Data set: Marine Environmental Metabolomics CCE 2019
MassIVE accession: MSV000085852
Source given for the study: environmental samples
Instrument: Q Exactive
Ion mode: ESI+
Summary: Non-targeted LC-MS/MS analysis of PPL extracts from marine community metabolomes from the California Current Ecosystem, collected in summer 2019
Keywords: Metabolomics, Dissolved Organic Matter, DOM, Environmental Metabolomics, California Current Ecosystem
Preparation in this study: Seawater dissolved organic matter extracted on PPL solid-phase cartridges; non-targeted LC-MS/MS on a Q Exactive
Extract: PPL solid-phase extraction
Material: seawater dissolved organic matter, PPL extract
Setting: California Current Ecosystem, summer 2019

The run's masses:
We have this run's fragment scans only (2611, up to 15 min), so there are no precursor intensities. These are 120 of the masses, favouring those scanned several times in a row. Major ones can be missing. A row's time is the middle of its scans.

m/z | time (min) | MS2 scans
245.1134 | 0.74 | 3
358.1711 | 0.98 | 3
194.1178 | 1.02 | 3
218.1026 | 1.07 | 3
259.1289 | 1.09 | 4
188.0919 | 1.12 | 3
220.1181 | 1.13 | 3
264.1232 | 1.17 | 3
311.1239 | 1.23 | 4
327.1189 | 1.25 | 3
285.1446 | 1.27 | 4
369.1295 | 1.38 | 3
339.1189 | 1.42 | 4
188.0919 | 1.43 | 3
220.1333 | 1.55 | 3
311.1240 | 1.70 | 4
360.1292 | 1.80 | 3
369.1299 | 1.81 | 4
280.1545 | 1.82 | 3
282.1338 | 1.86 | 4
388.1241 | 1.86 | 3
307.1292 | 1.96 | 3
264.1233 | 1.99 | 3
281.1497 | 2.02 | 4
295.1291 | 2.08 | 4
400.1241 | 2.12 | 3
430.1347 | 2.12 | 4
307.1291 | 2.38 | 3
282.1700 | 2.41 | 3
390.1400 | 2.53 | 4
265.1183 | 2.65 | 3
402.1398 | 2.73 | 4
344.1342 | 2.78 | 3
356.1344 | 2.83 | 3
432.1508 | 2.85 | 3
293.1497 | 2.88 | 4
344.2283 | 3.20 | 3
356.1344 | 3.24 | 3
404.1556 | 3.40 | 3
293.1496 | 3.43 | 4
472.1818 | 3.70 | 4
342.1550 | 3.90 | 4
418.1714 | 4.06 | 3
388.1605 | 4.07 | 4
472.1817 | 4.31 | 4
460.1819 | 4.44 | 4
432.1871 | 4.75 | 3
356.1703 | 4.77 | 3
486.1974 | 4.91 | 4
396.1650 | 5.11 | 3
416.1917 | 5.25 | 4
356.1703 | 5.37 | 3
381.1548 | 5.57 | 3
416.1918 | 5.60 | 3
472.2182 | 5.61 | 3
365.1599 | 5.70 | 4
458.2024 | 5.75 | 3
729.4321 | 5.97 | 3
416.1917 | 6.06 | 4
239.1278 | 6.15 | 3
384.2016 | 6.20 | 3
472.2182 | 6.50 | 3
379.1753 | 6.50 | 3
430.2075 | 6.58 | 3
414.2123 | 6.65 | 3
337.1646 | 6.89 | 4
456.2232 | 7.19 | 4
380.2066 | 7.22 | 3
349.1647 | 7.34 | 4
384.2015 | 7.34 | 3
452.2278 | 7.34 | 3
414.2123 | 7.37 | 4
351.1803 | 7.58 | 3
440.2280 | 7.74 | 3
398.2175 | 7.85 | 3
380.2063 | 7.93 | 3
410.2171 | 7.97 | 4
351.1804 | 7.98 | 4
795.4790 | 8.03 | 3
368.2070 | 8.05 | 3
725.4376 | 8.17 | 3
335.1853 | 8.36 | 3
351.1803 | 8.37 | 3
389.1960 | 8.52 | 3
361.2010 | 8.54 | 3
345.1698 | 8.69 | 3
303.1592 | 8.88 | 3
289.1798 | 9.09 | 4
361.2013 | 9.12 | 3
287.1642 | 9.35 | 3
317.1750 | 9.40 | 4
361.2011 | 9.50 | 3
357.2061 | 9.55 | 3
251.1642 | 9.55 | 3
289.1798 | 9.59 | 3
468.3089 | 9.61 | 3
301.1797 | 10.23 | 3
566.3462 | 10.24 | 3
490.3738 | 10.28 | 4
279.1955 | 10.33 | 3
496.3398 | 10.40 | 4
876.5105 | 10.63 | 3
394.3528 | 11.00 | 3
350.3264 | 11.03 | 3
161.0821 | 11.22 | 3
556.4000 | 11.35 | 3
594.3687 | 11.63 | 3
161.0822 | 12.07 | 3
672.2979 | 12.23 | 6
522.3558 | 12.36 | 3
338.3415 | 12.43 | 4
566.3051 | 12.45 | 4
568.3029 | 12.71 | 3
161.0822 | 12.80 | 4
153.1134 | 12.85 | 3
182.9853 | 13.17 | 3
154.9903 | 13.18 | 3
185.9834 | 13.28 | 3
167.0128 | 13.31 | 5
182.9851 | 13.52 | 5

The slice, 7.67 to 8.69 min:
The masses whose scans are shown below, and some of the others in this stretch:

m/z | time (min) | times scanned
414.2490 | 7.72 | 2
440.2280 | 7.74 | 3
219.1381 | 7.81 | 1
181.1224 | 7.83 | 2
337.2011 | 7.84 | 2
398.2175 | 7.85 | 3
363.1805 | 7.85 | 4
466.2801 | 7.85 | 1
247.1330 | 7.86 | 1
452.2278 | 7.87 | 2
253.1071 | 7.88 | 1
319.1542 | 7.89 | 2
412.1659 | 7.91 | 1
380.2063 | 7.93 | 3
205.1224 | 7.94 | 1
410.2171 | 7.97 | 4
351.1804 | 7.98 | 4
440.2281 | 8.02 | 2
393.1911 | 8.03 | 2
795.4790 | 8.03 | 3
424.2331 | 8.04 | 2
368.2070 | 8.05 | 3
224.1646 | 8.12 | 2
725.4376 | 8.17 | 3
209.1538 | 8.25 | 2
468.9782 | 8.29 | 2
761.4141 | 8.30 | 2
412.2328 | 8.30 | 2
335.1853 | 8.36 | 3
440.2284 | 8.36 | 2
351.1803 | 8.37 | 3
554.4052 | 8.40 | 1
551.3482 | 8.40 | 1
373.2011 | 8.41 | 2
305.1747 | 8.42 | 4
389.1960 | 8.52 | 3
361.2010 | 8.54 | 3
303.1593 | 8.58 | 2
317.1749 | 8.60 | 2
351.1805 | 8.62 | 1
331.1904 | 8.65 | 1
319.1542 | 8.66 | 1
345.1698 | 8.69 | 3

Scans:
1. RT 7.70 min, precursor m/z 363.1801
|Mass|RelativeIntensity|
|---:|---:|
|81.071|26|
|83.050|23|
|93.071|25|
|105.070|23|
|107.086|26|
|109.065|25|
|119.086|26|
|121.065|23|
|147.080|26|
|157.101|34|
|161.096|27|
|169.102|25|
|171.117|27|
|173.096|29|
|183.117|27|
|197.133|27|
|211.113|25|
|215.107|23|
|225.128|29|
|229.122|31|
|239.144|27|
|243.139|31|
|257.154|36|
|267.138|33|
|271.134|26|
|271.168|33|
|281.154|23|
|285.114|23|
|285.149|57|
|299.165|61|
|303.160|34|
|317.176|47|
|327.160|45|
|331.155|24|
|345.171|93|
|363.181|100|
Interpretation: The ion is C20H27O6+. Estimated probability 1.00.
Assigned peaks:
  81.071 = C6H9+
  83.050 = C5H7O+
  93.071 = C7H9+
  105.070 = C8H9+
  107.086 = C8H11+
  109.065 = C7H9O+
  119.086 = C9H11+
  121.065 = C8H9O+
  147.080 = C10H11O+
  157.101 = C12H13+
  161.096 = C11H13O+
  169.102 = C13H13+
  171.117 = C13H15+
  173.096 = C12H13O+
  183.117 = C14H15+
  197.133 = C15H17+
  211.113 = C15H15O+
  215.107 = C14H15O2+
  225.128 = C16H17O+
  229.122 = C15H17O2+
  239.144 = C17H19O+
  243.139 = C16H19O2+
  257.154 = C17H21O2+
  267.138 = C18H19O2+
  271.134 = C17H19O3+ loss of C3H8O3
  281.154 = C19H21O2+
  285.114 = C17H17O4+
  285.149 = C18H21O3+ loss of C2H6O3
  299.165 = C19H23O3+ loss of CH2O2 + H2O
  303.160 = C18H23O4+ loss of C2H4O2
  317.176 = C19H25O4+ loss of CH2O2
  327.160 = C20H23O4+ loss of 2 H2O
  331.155 = C19H23O5+ loss of CH4O
  345.171 = C20H25O5+ loss of H2O
  363.181 = C20H27O6+ precursor

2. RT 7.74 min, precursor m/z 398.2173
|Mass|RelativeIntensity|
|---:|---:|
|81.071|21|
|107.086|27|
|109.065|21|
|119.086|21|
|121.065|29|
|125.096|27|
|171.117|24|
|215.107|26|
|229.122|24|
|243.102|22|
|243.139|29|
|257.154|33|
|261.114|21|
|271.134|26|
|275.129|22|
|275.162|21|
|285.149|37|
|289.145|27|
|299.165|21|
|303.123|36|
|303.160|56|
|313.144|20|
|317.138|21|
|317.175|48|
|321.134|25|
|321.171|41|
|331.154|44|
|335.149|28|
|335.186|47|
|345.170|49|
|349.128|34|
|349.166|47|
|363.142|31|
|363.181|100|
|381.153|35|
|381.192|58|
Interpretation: Likely formula C20H28O7 ([M+NH4]+, ion C20H32NO7+). Estimated probability 0.96.
Assigned peaks:
  81.071 = C6H9+
  107.086 = C8H11+
  109.065 = C7H9O+
  119.086 = C9H11+
  121.065 = C8H9O+
  125.096 = C8H13O+
  171.117 = C13H15+
  215.107 = C14H15O2+
  257.154 = C17H21O2+
  271.134 = C17H19O3+
  285.149 = C18H21O3+
  289.145 = C17H21O4+
  299.165 = C19H23O3+
  303.123 = C17H19O5+
  303.160 = C18H23O4+
  313.144 = C19H21O4+
  317.175 = C19H25O4+
  321.134 = C17H21O6+
  321.171 = C18H25O5+ loss of C2H7NO2
  331.154 = C19H23O5+
  335.186 = C19H27O5+ loss of CH5NO2
  345.170 = C20H25O5+ loss of 2 H2O + NH3
  349.166 = C19H25O6+
  363.181 = C20H27O6+ loss of H2O + NH3
  381.192 = C20H29O7+ loss of NH3

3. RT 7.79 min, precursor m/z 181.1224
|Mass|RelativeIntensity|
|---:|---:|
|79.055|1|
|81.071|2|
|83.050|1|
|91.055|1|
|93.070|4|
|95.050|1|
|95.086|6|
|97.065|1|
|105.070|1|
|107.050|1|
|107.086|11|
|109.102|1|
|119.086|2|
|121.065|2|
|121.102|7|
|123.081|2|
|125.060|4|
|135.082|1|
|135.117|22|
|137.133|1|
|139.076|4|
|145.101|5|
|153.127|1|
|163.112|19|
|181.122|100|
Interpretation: Dihydroactinidiolide, C11H16O2, [M+H]+, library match (level 2). SMILES C12(C)CCCC(C)(C)C1=CC(=O)O2.
Assigned peaks:
  79.055 = C6H7+
  81.071 = C6H9+
  91.055 = C7H7+ loss of C4H10O2
  93.070 = C7H9+ loss of C4H8O2
  95.086 = C7H11+ loss of C4H6O2
  97.065 = C6H9O+ loss of C5H8O
  105.070 = C8H9+ loss of C3H8O2
  107.050 = C7H7O+ loss of C4H10O
  107.086 = C8H11+ loss of C3H6O2
  109.102 = C8H13+ loss of C3H4O2
  119.086 = C9H11+ loss of C2H6O2
  121.065 = C8H9O+ loss of C3H8O
  121.102 = C9H13+ loss of C2H4O2
  123.081 = C8H11O+ loss of C3H6O
  125.060 = C7H9O2+ loss of C4H8
  135.117 = C10H15+ loss of CH2O2
  137.133 = C10H17+ loss of CO2
  139.076 = C8H11O2+ loss of C3H6
  153.127 = C10H17O+ loss of CO
  163.112 = C11H15O+ loss of H2O
  181.122 = C11H17O2+ precursor

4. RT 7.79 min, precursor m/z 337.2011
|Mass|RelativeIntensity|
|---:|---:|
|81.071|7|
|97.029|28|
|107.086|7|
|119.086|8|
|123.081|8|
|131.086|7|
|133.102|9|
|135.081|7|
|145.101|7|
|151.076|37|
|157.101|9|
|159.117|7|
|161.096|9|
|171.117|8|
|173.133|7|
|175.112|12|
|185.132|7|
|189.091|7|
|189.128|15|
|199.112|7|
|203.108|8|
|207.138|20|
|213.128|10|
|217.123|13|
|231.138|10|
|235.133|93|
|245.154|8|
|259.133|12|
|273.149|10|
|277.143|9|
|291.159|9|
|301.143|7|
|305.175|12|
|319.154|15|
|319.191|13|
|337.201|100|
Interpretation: Likely formula C19H28O5 ([M+H]+, ion C19H29O5+). Estimated probability 0.81.
Assigned peaks:
  81.071 = C6H9+
  97.029 = C5H5O2+
  107.086 = C8H11+
  119.086 = C9H11+
  123.081 = C8H11O+
  131.086 = C10H11+
  135.081 = C9H11O+
  151.076 = C9H11O2+
  157.101 = C12H13+
  159.117 = C12H15+
  161.096 = C11H13O+
  171.117 = C13H15+
  173.133 = C13H17+
  175.112 = C12H15O+
  185.132 = C14H17+
  189.091 = C12H13O2+
  189.128 = C13H17O+
  203.108 = C13H15O2+
  207.138 = C13H19O2+
  217.123 = C14H17O2+
  231.138 = C15H19O2+
  235.133 = C14H19O3+
  245.154 = C16H21O2+ loss of C3H8O3
  259.133 = C16H19O3+
  273.149 = C17H21O3+
  291.159 = C17H23O4+ loss of C2H6O
  305.175 = C18H25O4+ loss of CH4O
  319.191 = C19H27O4+ loss of H2O
  337.201 = C19H29O5+ precursor

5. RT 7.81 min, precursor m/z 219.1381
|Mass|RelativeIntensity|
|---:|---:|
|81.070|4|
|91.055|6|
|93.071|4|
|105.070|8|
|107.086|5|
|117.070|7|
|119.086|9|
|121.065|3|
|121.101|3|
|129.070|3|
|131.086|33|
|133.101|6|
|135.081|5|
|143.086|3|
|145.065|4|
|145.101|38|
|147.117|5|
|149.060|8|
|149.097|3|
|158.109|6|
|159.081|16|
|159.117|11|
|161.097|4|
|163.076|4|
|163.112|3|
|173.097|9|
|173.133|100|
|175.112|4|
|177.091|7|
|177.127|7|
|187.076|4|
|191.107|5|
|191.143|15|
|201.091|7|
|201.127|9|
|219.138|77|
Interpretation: The ion is C14H19O2+. Estimated probability 1.00.
Assigned peaks:
  91.055 = C7H7+
  105.070 = C8H9+
  107.086 = C8H11+
  117.070 = C9H9+
  119.086 = C9H11+
  131.086 = C10H11+ loss of C4H8O2
  135.081 = C9H11O+ loss of C5H8O
  145.065 = C10H9O+ loss of C4H10O
  147.117 = C11H15+ loss of C3H4O2
  149.060 = C9H9O2+ loss of C5H10
  159.081 = C11H11O+ loss of C3H8O
  159.117 = C12H15+ loss of C2H4O2
  173.097 = C12H13O+ loss of C2H6O
  173.133 = C13H17+ loss of CH2O2
  177.091 = C11H13O2+ loss of C3H6
  177.127 = C12H17O+ loss of C2H2O
  191.107 = C12H15O2+ loss of C2H4
  191.143 = C13H19O+ loss of CO
  201.127 = C14H17O+ loss of H2O
  219.138 = C14H19O2+ precursor

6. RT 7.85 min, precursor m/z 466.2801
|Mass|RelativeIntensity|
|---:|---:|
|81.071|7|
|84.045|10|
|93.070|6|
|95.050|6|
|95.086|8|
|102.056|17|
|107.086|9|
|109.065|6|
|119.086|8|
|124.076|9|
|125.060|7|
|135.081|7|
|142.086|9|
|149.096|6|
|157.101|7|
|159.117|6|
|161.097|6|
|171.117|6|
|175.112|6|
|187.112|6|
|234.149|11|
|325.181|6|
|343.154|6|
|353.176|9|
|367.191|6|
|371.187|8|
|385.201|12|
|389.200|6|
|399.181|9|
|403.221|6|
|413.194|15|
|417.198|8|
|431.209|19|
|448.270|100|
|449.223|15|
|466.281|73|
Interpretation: The ion is C25H40NO7+. Estimated probability 1.00.
Assigned peaks:
  81.071 = C6H9+
  84.045 = C4H6NO+
  93.070 = C7H9+
  95.050 = C6H7O+
  95.086 = C7H11+
  102.056 = C4H8NO2+
  107.086 = C8H11+
  109.065 = C7H9O+
  119.086 = C9H11+
  124.076 = C7H10NO+
  125.060 = C7H9O2+
  135.081 = C9H11O+
  142.086 = C7H12NO2+
  149.096 = C10H13O+
  157.101 = C12H13+
  159.117 = C12H15+
  161.097 = C11H13O+
  171.117 = C13H15+
  175.112 = C12H15O+
  187.112 = C13H15O+
  353.176 = C22H25O4+
  367.191 = C23H27O4+
  371.187 = C22H27O5+
  448.270 = C25H38NO6+ loss of H2O
  466.281 = C25H40NO7+ precursor

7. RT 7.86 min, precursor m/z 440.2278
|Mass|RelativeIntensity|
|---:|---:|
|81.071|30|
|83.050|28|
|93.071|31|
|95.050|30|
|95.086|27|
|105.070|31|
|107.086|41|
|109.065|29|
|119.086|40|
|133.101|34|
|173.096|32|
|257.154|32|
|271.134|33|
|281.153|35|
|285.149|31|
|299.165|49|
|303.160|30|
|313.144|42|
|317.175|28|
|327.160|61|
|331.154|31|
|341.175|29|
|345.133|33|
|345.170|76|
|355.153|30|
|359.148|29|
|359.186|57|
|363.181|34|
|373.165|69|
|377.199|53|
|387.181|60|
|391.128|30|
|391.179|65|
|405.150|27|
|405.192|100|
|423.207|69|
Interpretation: Likely formula C22H30O8 ([M+NH4]+, ion C22H34NO8+). Estimated probability 0.95.
Assigned peaks:
  81.071 = C6H9+
  83.050 = C5H7O+
  93.071 = C7H9+
  95.050 = C6H7O+
  95.086 = C7H11+
  105.070 = C8H9+
  107.086 = C8H11+
  109.065 = C7H9O+
  119.086 = C9H11+
  173.096 = C12H13O+
  257.154 = C17H21O2+
  299.165 = C19H23O3+
  303.160 = C18H23O4+
  313.144 = C19H21O4+
  317.175 = C19H25O4+
  327.160 = C20H23O4+
  331.154 = C19H23O5+
  341.175 = C21H25O4+
  345.170 = C20H25O5+
  359.186 = C21H27O5+
  363.181 = C20H27O6+ loss of C2H7NO2
  373.165 = C21H25O6+
  387.181 = C22H27O6+ loss of 2 H2O + NH3
  405.192 = C22H29O7+ loss of H2O + NH3

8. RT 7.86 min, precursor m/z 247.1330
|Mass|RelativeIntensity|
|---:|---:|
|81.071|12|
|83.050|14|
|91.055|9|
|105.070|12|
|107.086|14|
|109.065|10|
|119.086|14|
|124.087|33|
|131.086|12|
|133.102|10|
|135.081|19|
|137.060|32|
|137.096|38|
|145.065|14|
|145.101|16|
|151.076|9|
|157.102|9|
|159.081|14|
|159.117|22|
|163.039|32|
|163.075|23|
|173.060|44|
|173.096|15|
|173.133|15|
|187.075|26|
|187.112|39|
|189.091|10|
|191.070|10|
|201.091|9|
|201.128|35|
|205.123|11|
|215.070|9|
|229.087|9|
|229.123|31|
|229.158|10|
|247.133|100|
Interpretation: The ion is C15H19O3+. Estimated probability 1.00.
Assigned peaks:
  81.071 = C6H9+
  83.050 = C5H7O+
  91.055 = C7H7+
  105.070 = C8H9+
  107.086 = C8H11+
  109.065 = C7H9O+
  119.086 = C9H11+
  131.086 = C10H11+
  135.081 = C9H11O+
  137.060 = C8H9O2+
  137.096 = C9H13O+
  145.065 = C10H9O+
  151.076 = C9H11O2+ loss of C6H8O
  157.102 = C12H13+ loss of C3H6O3
  159.081 = C11H11O+ loss of C4H8O2
  159.117 = C12H15+ loss of C3H4O3
  163.039 = C9H7O3+ loss of C6H12
  163.075 = C10H11O2+ loss of C5H8O
  173.060 = C11H9O2+ loss of C4H10O
  173.096 = C12H13O+ loss of C3H6O2
  173.133 = C13H17+ loss of C2H2O3
  187.075 = C12H11O2+ loss of C3H8O
  187.112 = C13H15O+ loss of C2H4O2
  189.091 = C12H13O2+ loss of C3H6O
  191.070 = C11H11O3+ loss of C4H8
  201.091 = C13H13O2+ loss of C2H6O
  201.128 = C14H17O+ loss of CH2O2
  205.123 = C13H17O2+ loss of C2H2O
  229.123 = C15H17O2+ loss of H2O
  247.133 = C15H19O3+ precursor

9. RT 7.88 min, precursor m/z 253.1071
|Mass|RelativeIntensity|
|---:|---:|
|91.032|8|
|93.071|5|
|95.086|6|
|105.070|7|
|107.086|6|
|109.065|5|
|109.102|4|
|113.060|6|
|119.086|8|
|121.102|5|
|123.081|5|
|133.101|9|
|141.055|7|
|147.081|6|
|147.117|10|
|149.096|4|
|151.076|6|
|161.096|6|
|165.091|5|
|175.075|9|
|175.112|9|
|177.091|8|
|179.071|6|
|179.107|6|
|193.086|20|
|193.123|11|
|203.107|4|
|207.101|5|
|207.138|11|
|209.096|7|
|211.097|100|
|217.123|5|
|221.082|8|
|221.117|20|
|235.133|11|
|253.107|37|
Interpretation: The ion is C13H17O5+. Estimated probability 1.00.
Assigned peaks:
  93.071 = C7H9+
  95.086 = C7H11+
  105.070 = C8H9+
  107.086 = C8H11+
  109.065 = C7H9O+
  109.102 = C8H13+
  113.060 = C6H9O2+
  119.086 = C9H11+
  121.102 = C9H13+
  123.081 = C8H11O+
  141.055 = C7H9O3+
  147.081 = C10H11O+
  147.117 = C11H15+
  149.096 = C10H13O+
  151.076 = C9H11O2+
  161.096 = C11H13O+ loss of C2H4O4
  165.091 = C10H13O2+ loss of C3H4O3
  175.075 = C11H11O2+ loss of C2H6O3
  175.112 = C12H15O+ loss of CH2O4
  177.091 = C11H13O2+ loss of C2H4O3
  179.071 = C10H11O3+ loss of C3H6O2
  179.107 = C11H15O2+ loss of C2H2O3
  193.086 = C11H13O3+ loss of C2H4O2
  211.097 = C11H15O4+ loss of C2H2O
  221.082 = C12H13O4+ loss of CH4O
  253.107 = C13H17O5+ precursor

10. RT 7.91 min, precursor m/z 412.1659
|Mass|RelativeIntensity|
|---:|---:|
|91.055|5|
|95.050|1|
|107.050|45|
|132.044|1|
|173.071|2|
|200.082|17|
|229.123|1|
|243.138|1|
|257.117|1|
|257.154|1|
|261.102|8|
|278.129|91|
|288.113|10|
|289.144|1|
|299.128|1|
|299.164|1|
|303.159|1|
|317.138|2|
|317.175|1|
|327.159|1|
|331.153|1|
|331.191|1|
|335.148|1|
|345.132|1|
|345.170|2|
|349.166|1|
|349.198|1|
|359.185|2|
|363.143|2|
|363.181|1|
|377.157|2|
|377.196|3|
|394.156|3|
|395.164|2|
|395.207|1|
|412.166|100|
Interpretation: [M+H]+, C25H21N3O3, OC(Cc1ccc(O)cc1)=Nc1ncc(-c2ccc(O)cc2)nc1Cc1ccccc1, Coelenteramide [level 2]. Compound class: Benzene and substituted derivatives.
Assigned peaks:
  91.055 = C7H7+ benzyl/tropylium
  107.050 = C7H7O+ hydroxybenzyl
  200.082 = C11H10N3O+
  261.102 = C17H13N2O+ (piece *c1ncc(-c2ccc(O)cc2)nc1Cc1ccccc1)
  278.129 = C17H16N3O+
  394.156 = C25H20N3O2+ loss of H2O
  412.166 = C25H22N3O3+ precursor

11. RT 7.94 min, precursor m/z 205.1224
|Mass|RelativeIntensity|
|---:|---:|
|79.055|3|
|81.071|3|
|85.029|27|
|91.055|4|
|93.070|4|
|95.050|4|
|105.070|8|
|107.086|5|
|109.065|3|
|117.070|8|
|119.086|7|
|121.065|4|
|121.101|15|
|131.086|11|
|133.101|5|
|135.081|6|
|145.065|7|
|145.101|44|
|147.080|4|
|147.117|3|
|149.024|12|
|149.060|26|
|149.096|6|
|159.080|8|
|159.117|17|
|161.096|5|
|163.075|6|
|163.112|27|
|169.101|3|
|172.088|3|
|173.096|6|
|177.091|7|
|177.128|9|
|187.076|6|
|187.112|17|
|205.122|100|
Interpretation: The ion is C13H17O2+. Estimated probability 1.00.
Assigned peaks:
  79.055 = C6H7+
  81.071 = C6H9+
  85.029 = C4H5O2+
  91.055 = C7H7+
  93.070 = C7H9+
  95.050 = C6H7O+
  105.070 = C8H9+
  107.086 = C8H11+ loss of C5H6O2
  109.065 = C7H9O+ loss of C6H8O
  117.070 = C9H9+ loss of C4H8O2
  119.086 = C9H11+ loss of C4H6O2
  121.065 = C8H9O+ loss of C5H8O
  121.101 = C9H13+ loss of C4H4O2
  131.086 = C10H11+ loss of C3H6O2
  135.081 = C9H11O+ loss of C4H6O
  145.065 = C10H9O+ loss of C3H8O
  147.080 = C10H11O+ loss of C3H6O
  147.117 = C11H15+ loss of C2H2O2
  149.060 = C9H9O2+ loss of C4H8
  149.096 = C10H13O+ loss of C3H4O
  159.080 = C11H11O+ loss of C2H6O
  159.117 = C12H15+ loss of CH2O2
  161.096 = C11H13O+ loss of C2H4O
  163.075 = C10H11O2+ loss of C3H6
  163.112 = C11H15O+ loss of C2H2O
  169.101 = C13H13+ loss of 2 H2O
  173.096 = C12H13O+ loss of CH4O
  177.091 = C11H13O2+ loss of C2H4
  177.128 = C12H17O+ loss of CO
  187.112 = C13H15O+ loss of H2O
  205.122 = C13H17O2+ precursor

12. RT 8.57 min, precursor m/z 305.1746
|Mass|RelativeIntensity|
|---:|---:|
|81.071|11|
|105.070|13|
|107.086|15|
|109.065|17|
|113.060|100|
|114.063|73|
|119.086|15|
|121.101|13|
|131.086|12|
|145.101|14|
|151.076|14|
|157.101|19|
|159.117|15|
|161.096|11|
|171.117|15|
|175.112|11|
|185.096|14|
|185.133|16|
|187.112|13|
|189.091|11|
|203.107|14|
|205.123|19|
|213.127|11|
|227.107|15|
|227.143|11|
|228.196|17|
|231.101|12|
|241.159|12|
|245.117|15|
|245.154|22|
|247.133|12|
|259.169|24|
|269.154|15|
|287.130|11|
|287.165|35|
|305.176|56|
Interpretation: The ion is C18H25O4+. Estimated probability 0.99.
Assigned peaks:
  81.071 = C6H9+
  105.070 = C8H9+
  107.086 = C8H11+
  109.065 = C7H9O+
  113.060 = C6H9O2+
  119.086 = C9H11+
  121.101 = C9H13+
  131.086 = C10H11+
  151.076 = C9H11O2+
  157.101 = C12H13+
  159.117 = C12H15+
  161.096 = C11H13O+
  171.117 = C13H15+
  175.112 = C12H15O+
  185.096 = C13H13O+
  185.133 = C14H17+
  187.112 = C13H15O+
  189.091 = C12H13O2+
  203.107 = C13H15O2+
  205.123 = C13H17O2+
  227.107 = C15H15O2+
  241.159 = C17H21O+ loss of CH2O2 + H2O
  245.154 = C16H21O2+ loss of C2H4O2
  247.133 = C15H19O3+ loss of C3H6O
  259.169 = C17H23O2+ loss of CH2O2
  269.154 = C18H21O2+ loss of 2 H2O
  287.165 = C18H23O3+ loss of H2O
  305.176 = C18H25O4+ precursor

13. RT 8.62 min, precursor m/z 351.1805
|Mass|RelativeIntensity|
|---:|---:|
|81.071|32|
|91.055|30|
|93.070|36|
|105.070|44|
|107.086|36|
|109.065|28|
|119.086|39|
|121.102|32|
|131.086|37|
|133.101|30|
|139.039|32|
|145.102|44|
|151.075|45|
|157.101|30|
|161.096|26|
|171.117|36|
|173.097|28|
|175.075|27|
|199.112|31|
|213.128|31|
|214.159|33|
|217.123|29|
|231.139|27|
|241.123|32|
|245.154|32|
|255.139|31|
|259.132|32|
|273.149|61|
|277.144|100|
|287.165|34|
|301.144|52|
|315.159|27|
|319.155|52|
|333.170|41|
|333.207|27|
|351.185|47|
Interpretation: The ion is C19H27O6+. Estimated probability 0.99.
Assigned peaks:
  81.071 = C6H9+
  91.055 = C7H7+
  93.070 = C7H9+
  105.070 = C8H9+
  107.086 = C8H11+
  109.065 = C7H9O+
  119.086 = C9H11+
  121.102 = C9H13+
  131.086 = C10H11+
  139.039 = C7H7O3+
  151.075 = C9H11O2+
  157.101 = C12H13+
  161.096 = C11H13O+
  171.117 = C13H15+
  173.097 = C12H13O+
  175.075 = C11H11O2+
  199.112 = C14H15O+
  213.128 = C15H17O+
  217.123 = C14H17O2+
  231.139 = C15H19O2+
  241.123 = C16H17O2+
  245.154 = C16H21O2+
  255.139 = C17H19O2+
  273.149 = C17H21O3+ loss of C2H6O3
  277.144 = C16H21O4+ loss of C3H6O2
  287.165 = C18H23O3+ loss of CH2O2 + H2O
  301.144 = C18H21O4+
  319.155 = C18H23O5+ loss of CH4O
  351.185 = C19H27O6+ precursor

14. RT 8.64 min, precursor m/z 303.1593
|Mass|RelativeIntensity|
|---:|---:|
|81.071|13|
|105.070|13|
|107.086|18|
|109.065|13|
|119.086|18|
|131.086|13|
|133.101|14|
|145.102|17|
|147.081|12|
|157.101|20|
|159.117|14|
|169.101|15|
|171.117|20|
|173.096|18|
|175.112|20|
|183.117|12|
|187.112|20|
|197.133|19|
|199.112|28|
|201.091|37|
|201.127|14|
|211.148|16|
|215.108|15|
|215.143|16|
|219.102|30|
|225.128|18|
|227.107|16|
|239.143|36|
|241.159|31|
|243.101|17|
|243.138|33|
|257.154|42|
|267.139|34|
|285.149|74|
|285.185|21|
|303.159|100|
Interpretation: The ion is C18H23O4+. Estimated probability 1.00.
Assigned peaks:
  81.071 = C6H9+
  105.070 = C8H9+
  107.086 = C8H11+
  109.065 = C7H9O+
  119.086 = C9H11+
  131.086 = C10H11+
  147.081 = C10H11O+
  157.101 = C12H13+
  159.117 = C12H15+
  169.101 = C13H13+
  171.117 = C13H15+
  173.096 = C12H13O+
  175.112 = C12H15O+
  183.117 = C14H15+
  187.112 = C13H15O+
  197.133 = C15H17+
  199.112 = C14H15O+
  201.091 = C13H13O2+
  201.127 = C14H17O+
  215.108 = C14H15O2+ loss of C4H8O2
  215.143 = C15H19O+ loss of C3H4O3
  219.102 = C13H15O3+ loss of C5H8O
  225.128 = C16H17O+ loss of C2H6O3
  227.107 = C15H15O2+ loss of C3H8O2
  239.143 = C17H19O+ loss of CH2O2 + H2O
  241.159 = C17H21O+ loss of CH2O3
  243.138 = C16H19O2+ loss of C2H4O2
  257.154 = C17H21O2+ loss of CH2O2
  267.139 = C18H19O2+ loss of 2 H2O
  285.149 = C18H21O3+ loss of H2O
  303.159 = C18H23O4+ precursor

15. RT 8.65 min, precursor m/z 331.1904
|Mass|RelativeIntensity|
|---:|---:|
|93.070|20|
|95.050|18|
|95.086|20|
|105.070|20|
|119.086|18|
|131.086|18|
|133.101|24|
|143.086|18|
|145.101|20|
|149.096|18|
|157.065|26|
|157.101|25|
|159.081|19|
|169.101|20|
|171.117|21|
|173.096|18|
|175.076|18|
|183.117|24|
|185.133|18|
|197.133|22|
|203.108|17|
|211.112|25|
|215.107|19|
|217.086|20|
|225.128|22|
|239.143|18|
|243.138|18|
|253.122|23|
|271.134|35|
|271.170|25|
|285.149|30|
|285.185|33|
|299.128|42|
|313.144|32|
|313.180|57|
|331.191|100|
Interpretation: The ion is C20H27O4+. Estimated probability 0.99.
Assigned peaks:
  93.070 = C7H9+
  95.050 = C6H7O+
  95.086 = C7H11+
  105.070 = C8H9+
  119.086 = C9H11+
  131.086 = C10H11+
  143.086 = C11H11+
  149.096 = C10H13O+
  157.065 = C11H9O+
  157.101 = C12H13+
  159.081 = C11H11O+
  169.101 = C13H13+
  171.117 = C13H15+
  173.096 = C12H13O+
  175.076 = C11H11O2+
  183.117 = C14H15+
  185.133 = C14H17+
  197.133 = C15H17+
  203.108 = C13H15O2+
  211.112 = C15H15O+
  215.107 = C14H15O2+
  225.128 = C16H17O+
  239.143 = C17H19O+ loss of C3H8O3
  243.138 = C16H19O2+ loss of C4H8O2
  271.134 = C17H19O3+ loss of C3H8O
  271.170 = C18H23O2+ loss of C2H4O2
  285.149 = C18H21O3+ loss of C2H6O
  285.185 = C19H25O2+ loss of CH2O2
  313.180 = C20H25O3+ loss of H2O
  331.191 = C20H27O4+ precursor

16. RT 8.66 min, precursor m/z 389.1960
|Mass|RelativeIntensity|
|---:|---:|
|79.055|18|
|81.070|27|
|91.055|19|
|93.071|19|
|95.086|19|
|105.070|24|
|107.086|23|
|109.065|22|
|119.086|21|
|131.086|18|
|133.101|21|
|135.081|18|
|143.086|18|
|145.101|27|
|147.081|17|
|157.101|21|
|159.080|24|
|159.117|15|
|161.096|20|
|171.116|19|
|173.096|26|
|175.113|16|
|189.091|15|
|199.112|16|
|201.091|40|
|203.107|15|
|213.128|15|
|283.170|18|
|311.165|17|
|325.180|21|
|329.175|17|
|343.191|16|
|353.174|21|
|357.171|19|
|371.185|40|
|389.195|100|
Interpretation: The ion is C22H29O6+. Estimated probability 0.99.
Assigned peaks:
  79.055 = C6H7+
  81.070 = C6H9+
  91.055 = C7H7+
  93.071 = C7H9+
  95.086 = C7H11+
  105.070 = C8H9+
  107.086 = C8H11+
  109.065 = C7H9O+
  119.086 = C9H11+
  131.086 = C10H11+
  135.081 = C9H11O+
  143.086 = C11H11+
  147.081 = C10H11O+
  157.101 = C12H13+
  159.080 = C11H11O+
  159.117 = C12H15+
  161.096 = C11H13O+
  173.096 = C12H13O+
  175.113 = C12H15O+
  189.091 = C12H13O2+
  199.112 = C14H15O+
  201.091 = C13H13O2+
  203.107 = C13H15O2+
  213.128 = C15H17O+
  283.170 = C19H23O2+
  311.165 = C20H23O3+ loss of C2H6O3
  329.175 = C20H25O4+ loss of C2H4O2
  343.191 = C21H27O4+ loss of CH2O2
  357.171 = C21H25O5+ loss of CH4O
  389.195 = C22H29O6+ precursor

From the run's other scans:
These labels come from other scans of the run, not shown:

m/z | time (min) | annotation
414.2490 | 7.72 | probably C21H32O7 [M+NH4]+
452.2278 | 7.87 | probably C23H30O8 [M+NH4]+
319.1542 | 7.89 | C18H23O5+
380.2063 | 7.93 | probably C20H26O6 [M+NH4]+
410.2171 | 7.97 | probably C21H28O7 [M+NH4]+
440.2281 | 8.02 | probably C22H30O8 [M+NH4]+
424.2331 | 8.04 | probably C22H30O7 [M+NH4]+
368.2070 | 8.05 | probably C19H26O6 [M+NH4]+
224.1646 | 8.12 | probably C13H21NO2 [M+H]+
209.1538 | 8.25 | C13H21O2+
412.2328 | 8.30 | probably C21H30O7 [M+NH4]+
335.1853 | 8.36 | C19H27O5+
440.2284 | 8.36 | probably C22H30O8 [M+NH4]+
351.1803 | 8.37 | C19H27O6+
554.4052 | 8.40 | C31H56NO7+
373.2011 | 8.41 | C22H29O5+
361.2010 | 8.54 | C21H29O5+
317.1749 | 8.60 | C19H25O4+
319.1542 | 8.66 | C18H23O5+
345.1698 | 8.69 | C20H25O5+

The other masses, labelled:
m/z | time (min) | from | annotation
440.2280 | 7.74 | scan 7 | probably C22H30O8 [M+NH4]+
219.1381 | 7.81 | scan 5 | C14H19O2+
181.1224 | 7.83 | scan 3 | putatively Dihydroactinidiolide, C11H16O2 [M+H]+
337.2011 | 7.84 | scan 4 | probably C19H28O5 [M+H]+
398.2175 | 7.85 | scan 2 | probably C20H28O7 [M+NH4]+
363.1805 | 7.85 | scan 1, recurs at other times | C20H27O6+ (perhaps background, or a peak's tail)
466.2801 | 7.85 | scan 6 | C25H40NO7+
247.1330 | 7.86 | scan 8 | C15H19O3+
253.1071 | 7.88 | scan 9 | C13H17O5+
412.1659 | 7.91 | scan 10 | putatively Coelenteramide, C25H21N3O3 [M+H]+
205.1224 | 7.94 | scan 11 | C13H17O2+
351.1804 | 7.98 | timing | probably [M+H]+ of the molecule that gives 368.2070 (C19H26O6)
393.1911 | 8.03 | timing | probably [M+H]+ of the molecule that gives 410.2171 (C21H28O7)
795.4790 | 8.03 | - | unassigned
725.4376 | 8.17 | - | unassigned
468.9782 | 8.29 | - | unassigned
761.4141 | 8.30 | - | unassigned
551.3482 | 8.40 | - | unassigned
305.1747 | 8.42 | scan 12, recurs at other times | C18H25O4+ (perhaps background, or a peak's tail)
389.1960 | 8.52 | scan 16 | C22H29O6+
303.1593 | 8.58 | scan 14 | C18H23O4+
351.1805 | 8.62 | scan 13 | C19H27O6+
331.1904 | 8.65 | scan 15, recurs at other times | C20H27O4+ (perhaps background, or a peak's tail)

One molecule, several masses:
- At 7.97 min, 2 masses probably come from one molecule, C21H28O7: 410.2171 [M+NH4]+ and 393.1911 [M+H]+.
- At 8.05 min, 2 masses probably come from one molecule, C19H26O6: 368.2070 [M+NH4]+ and 351.1804 [M+H]+.